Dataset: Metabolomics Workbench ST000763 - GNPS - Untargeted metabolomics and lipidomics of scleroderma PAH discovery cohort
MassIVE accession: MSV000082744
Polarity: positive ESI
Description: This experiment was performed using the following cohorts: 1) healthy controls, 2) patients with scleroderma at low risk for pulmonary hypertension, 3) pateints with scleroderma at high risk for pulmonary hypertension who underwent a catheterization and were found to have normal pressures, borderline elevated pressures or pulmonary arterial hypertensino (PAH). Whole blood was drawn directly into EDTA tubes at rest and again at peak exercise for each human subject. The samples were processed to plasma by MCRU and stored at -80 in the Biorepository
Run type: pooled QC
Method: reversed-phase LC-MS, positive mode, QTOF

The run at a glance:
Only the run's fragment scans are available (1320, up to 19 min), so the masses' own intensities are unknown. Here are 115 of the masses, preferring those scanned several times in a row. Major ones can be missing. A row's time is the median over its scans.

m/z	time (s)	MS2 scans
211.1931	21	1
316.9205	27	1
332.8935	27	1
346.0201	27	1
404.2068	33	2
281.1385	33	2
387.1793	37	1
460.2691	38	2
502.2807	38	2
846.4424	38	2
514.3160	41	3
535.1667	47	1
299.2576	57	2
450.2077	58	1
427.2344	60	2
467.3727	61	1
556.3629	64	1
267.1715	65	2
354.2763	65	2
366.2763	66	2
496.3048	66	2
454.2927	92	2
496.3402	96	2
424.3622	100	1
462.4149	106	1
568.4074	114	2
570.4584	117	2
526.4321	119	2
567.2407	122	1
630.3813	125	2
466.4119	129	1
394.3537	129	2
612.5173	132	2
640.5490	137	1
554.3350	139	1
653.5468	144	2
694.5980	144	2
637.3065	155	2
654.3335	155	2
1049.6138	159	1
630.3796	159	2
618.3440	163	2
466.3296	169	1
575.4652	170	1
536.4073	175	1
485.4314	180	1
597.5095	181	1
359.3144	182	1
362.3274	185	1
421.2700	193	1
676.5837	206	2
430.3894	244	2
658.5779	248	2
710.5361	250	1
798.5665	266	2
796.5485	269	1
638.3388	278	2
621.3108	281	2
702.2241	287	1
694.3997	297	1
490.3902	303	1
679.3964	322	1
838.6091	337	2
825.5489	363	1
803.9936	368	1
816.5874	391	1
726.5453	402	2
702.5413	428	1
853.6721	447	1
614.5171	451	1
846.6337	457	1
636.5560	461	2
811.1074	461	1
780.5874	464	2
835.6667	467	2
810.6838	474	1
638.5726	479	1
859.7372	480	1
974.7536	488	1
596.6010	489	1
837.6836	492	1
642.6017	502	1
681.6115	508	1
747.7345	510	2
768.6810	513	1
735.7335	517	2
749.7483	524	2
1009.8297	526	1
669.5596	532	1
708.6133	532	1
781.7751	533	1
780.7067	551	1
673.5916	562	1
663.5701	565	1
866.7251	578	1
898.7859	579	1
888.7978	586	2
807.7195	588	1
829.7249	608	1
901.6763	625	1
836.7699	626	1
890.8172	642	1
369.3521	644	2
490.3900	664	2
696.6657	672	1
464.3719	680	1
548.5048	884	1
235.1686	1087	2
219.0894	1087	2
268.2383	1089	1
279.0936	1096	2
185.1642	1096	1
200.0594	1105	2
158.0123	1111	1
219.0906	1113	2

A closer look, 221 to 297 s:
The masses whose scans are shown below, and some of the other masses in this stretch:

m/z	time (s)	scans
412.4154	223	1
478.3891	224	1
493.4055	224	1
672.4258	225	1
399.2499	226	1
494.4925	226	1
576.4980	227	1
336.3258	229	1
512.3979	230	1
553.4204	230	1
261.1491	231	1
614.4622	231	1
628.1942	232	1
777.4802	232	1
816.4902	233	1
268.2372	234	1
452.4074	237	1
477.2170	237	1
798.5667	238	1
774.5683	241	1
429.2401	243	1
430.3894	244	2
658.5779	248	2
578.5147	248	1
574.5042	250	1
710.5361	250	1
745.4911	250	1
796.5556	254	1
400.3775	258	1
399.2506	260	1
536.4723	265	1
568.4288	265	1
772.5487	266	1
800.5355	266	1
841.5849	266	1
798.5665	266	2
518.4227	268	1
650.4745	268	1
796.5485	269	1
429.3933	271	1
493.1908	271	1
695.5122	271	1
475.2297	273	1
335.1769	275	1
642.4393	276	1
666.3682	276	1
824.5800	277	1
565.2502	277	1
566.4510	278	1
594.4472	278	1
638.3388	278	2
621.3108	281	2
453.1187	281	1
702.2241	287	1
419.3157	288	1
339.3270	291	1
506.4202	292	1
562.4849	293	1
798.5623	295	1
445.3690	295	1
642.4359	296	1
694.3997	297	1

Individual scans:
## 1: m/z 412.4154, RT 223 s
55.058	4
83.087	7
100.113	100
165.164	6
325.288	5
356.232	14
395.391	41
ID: Ion formula probably C26H54NO2+. This ion alone may not settle the call.
Assigned peaks: 395.391: C26H51O2+ (loss of NH3); 165.164: C12H21+

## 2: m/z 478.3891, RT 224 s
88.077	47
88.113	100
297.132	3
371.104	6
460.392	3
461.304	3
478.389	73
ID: Composition C29H52NO4+; not identified further. A better scan would help confirm this.
Assigned peaks: 478.389: precursor; 88.113: C5H14N+

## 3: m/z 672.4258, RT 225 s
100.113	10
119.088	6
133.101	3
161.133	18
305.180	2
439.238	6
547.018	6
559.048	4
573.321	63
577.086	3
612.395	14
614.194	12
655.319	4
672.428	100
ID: By mass alone: 161.133 C12H17+, 133.101 C10H13+, 100.113 C6H14N+.

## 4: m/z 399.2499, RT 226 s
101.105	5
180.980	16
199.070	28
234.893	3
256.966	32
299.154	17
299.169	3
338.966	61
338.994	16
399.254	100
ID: Ion formula probably C18H40O7P+. Much of the strong signal is not assigned to this ion.

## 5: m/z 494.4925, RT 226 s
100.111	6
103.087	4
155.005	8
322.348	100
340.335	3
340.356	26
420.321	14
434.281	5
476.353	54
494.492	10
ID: Ion formula probably C32H64NO2+. A better scan would help confirm this.
Assigned peaks: 494.492: precursor; 322.348: C22H44N+ (loss of C10H20O2)

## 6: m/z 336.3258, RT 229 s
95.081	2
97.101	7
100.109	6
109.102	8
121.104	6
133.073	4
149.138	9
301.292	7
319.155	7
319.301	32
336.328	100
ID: Composition C22H42NO+; not identified further. A better scan would help confirm this.
Assigned peaks: 336.328: precursor; 319.301: C22H39O+ (loss of NH3); 109.102: C8H13+; 97.101: C7H13+

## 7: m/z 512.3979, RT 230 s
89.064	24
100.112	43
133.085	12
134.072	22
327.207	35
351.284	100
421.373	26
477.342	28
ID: Ion formula probably C29H54NO6+. A better scan would help confirm this.

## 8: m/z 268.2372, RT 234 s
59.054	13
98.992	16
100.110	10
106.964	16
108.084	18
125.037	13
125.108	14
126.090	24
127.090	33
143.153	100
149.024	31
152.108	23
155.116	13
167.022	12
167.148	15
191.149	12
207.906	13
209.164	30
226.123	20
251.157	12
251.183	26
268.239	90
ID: Neutral losses: C3H9N to 209.164. By mass alone: 125.108 C7H13N2+.

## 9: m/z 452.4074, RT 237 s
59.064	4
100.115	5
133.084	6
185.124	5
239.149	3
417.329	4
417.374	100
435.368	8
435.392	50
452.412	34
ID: Ion formula probably C28H54NO3+. This ion alone may not settle the call.
Assigned peaks: 452.412: precursor; 417.374: C28H49O2+ (loss of H2O + NH3)

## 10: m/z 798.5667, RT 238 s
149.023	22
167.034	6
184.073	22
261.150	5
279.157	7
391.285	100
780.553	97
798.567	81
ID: C44H81NO9P+; most likely C44H80NO9P as [M+H]+. No structure assigned.
Assigned peaks: 798.567: precursor; 780.553: C44H79NO8P+ (loss of H2O); 391.285: C24H39O4+; 261.150: C16H21O3+; 184.073: C5H15NO4P+; 167.034: C8H7O4+; 149.023: C8H5O3+

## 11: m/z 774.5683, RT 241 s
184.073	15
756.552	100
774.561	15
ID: Tentatively the lipid PC 34:2;O (C42H80NO9P, [M+H]+). A better scan would help confirm this.
Assigned peaks: 774.561: precursor; 756.552: C42H79NO8P+ (loss of H2O); 184.073: C5H15NO4P+

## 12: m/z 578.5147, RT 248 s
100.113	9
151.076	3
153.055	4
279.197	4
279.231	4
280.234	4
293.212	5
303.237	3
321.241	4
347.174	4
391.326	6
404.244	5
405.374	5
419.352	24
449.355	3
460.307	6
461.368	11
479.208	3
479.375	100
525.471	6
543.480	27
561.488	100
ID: C36H68NO4+; most likely C36H64O4 as [M+NH4]+. No structure assigned. A better scan would help confirm this.
Assigned peaks: 561.488: C36H65O4+ (loss of NH3); 543.480: C36H63O3+ (loss of H2O + NH3); 419.352: C27H47O3+ (loss of C9H21NO); 405.374: C27H49O2+ (loss of C9H19NO2); 293.212: C18H29O3+; 153.055: C8H9O3+
Ranked candidates for C36H64O4 [M+NH4]+: CCCCCCC1C=CC(CCCCCCCC(=O)O)C(C=CCCCCCCCC(=O)O)C1CCCCCC 27%; CCCCCC=CCC1C(CCCCCC)C=CC(CCCCCCCC(=O)O)C1CCCCCCCC(=O)O 11%; CCCCCC1C=CC(CCCCCCCCC(=O)O)C(C=CCCCCCCCCC(=O)O)C1CCCCC 7%; not listed 55%

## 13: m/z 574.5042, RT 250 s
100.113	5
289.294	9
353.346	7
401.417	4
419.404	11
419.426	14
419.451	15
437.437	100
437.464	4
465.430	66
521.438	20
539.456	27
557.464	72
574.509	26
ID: C33H68NO6+; most likely C33H64O6 as [M+NH4]+. No structure assigned.
Assigned peaks: 574.509: precursor; 465.430: C30H57O3+; 437.437: C29H57O2+ (loss of C4H11NO4)

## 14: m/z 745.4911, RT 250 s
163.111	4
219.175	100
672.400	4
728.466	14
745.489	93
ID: [M+NH4]+ of C44H61N3O6; best candidate, uncertain: CC(C)(C)c1cc(Cn2c(=O)n(Cc3cc(C(C)(C)C)c(O)c(C(C)(C)C)c3)c(=O)n(Cc3cc(C(C)(C)C)c(O)c(C(C)(C)C)c3)c2=O)ccc1O.
Assigned peaks: 745.489: precursor; 728.466: C44H62N3O6+ (loss of NH3); 219.175: C15H23O+
Ranked candidates for C44H61N3O6 [M+NH4]+: CC(C)(C)c1cc(Cn2c(=O)n(Cc3cc(C(C)(C)C)c(O)c(C(C)(C)C)c3)c(=O)n(Cc3cc(C(C)(C)C)c(O)c(C(C)(C)C)c3)c2=O)ccc1O 67%; not listed 33%

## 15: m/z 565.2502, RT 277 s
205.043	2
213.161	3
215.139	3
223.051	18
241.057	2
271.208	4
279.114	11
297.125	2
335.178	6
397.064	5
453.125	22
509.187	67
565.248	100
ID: Ion formula probably C29H43O7P2+.
Assigned peaks: 565.248: precursor; 509.187: C25H35O7P2+ (loss of C4H8); 453.125: C21H27O7P2+ (loss of C8H16); 271.208: C19H27O+

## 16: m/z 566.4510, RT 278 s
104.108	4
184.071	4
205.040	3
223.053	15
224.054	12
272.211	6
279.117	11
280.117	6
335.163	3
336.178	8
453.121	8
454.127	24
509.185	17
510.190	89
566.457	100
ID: Ion formula probably C30H65NO6P+.

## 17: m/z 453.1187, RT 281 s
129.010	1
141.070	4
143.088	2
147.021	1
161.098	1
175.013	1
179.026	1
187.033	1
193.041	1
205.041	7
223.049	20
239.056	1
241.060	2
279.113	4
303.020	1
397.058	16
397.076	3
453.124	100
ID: Neutral losses: C4H8 to 397.058. By mass alone: 141.070 C11H9+.

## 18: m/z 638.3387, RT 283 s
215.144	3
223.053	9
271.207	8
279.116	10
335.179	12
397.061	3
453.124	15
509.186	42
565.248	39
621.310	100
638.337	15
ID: Ion formula probably C33H54NO7P2+.
Assigned peaks: 638.337: precursor; 621.310: C33H51O7P2+ (loss of NH3); 565.248: C29H43O7P2+ (loss of C4H11N); 509.186: C25H35O7P2+ (loss of C8H19N); 453.124: C21H27O7P2+ (loss of C12H27N); 279.116: C15H20O3P+; 271.207: C19H27O+; 223.053: C11H12O3P+
Ranked candidates for C33H50O7P2 [M+NH4]+: CC(C)(C)c1ccc(OP2OCC3(CO2)COP(=O)(Oc2ccc(C(C)(C)C)cc2C(C)(C)C)OC3)c(C(C)(C)C)c1 39%; not listed 61%

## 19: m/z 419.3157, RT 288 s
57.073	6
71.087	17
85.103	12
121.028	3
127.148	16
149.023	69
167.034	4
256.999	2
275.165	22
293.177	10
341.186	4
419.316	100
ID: C26H43O4+; most likely C26H42O4 as [M+H]+. No structure assigned. A better scan would help confirm this.
Assigned peaks: 419.316: precursor; 275.165: C17H23O3+ (loss of C9H20O); 167.034: C8H7O4+; 149.023: C8H5O3+; 127.148: C9H19+
Ranked candidates for C26H42O4 [M+H]+: Diisononyl phthalate, CC(C)CCCCCCOC(=O)c1ccccc1C(=O)OCCCCCCC(C)C 24%; bis(4,5-dimethylheptyl) benzene-1,2-dicarboxylate, CCC(C)C(C)CCCOC(=O)c1ccccc1C(=O)OCCCC(C)C(C)CC 3%; bis(4,5,5-trimethylhexyl) benzene-1,2-dicarboxylate, CC(CCCOC(=O)c1ccccc1C(=O)OCCCC(C)C(C)(C)C)C(C)(C)C 3%; Bis(3,5,5-trimethylhexyl) phthalate, CC(CCOC(=O)c1ccccc1C(=O)OCCC(C)CC(C)(C)C)CC(C)(C)C 3%; not listed 67%

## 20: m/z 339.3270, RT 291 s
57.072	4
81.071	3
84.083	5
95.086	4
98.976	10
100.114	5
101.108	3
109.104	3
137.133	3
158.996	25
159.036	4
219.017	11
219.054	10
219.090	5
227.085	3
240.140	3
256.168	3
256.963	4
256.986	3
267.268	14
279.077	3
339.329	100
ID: Ion formula probably C22H43O2+. A better scan would help confirm this.

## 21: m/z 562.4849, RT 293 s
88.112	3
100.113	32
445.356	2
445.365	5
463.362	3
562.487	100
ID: Ranked ion formulas (unconfirmed): C35H64NO4+ 0.31. By mass alone: 100.113 C6H14N+, 88.112 C5H14N+.

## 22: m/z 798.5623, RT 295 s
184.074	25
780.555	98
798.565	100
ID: C44H81NO9P+; most likely C44H80NO9P as [M+H]+. No structure assigned.
Assigned peaks: 798.565: precursor; 780.555: C44H79NO8P+ (loss of H2O); 184.074: C5H15NO4P+

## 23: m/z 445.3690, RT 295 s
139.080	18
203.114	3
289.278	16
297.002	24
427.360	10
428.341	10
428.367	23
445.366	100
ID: Composition C29H49O3+; not identified further. A better scan would help confirm this.

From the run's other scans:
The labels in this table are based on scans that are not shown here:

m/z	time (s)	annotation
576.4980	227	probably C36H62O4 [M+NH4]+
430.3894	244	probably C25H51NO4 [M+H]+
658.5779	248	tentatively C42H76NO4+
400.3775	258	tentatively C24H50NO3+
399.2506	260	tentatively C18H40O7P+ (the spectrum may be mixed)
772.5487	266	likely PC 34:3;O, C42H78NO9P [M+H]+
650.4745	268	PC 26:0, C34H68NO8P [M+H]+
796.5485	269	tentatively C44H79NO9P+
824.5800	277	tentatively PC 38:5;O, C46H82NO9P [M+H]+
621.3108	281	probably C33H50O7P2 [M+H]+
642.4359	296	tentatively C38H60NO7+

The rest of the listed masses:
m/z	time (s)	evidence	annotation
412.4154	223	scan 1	tentatively C26H54NO2+
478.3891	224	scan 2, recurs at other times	probably C29H52NO4+ (perhaps background, or a peak's tail)
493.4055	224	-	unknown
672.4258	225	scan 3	unknown
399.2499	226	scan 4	tentatively C18H40O7P+ (the spectrum may be mixed)
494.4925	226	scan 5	tentatively C32H64NO2+
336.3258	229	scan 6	probably C22H42NO+
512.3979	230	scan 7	tentatively C29H54NO6+
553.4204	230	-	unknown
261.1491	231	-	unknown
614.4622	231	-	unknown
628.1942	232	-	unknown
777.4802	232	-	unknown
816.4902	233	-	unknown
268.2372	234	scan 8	unknown
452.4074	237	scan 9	tentatively C28H54NO3+
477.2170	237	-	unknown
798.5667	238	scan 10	probably C44H80NO9P [M+H]+
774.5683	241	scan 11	tentatively PC 34:2;O, C42H80NO9P [M+H]+
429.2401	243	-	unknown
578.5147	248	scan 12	probably C36H64O4 [M+NH4]+
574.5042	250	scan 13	probably C33H64O6 [M+NH4]+
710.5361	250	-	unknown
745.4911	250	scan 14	tentatively CC(C)(C)c1cc(Cn2c(=O)n(Cc3cc(C(C)(C)C)c(O)c(C(C)(C)C)c3)c(=O)n(Cc3cc(C(C)(C)C)c(O)c(C(C)(C)C)c3)c2=O)ccc1O, C44H61N3O6 [M+NH4]+, usually a lab contaminant
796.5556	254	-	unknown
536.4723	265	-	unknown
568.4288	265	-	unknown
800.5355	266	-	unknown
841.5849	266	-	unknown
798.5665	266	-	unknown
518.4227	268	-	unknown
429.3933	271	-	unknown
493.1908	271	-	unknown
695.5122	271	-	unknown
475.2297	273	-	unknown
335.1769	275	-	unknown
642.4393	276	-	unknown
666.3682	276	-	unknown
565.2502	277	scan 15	tentatively C29H43O7P2+
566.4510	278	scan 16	tentatively C30H65NO6P+
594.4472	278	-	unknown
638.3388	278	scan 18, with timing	probably [M+NH4]+ of the molecule that gives 621.3108 (C33H50O7P2)
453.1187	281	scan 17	unknown
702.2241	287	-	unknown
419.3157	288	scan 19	probably C26H42O4 [M+H]+
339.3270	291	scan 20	tentatively C22H43O2+
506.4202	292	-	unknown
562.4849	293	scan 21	unknown
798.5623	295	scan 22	probably C44H80NO9P [M+H]+
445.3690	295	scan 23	probably C29H49O3+
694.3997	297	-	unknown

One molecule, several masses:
- At 281 s, 2 masses probably come from one molecule, C33H50O7P2: 621.3108 [M+H]+ and 638.3388 [M+NH4]+.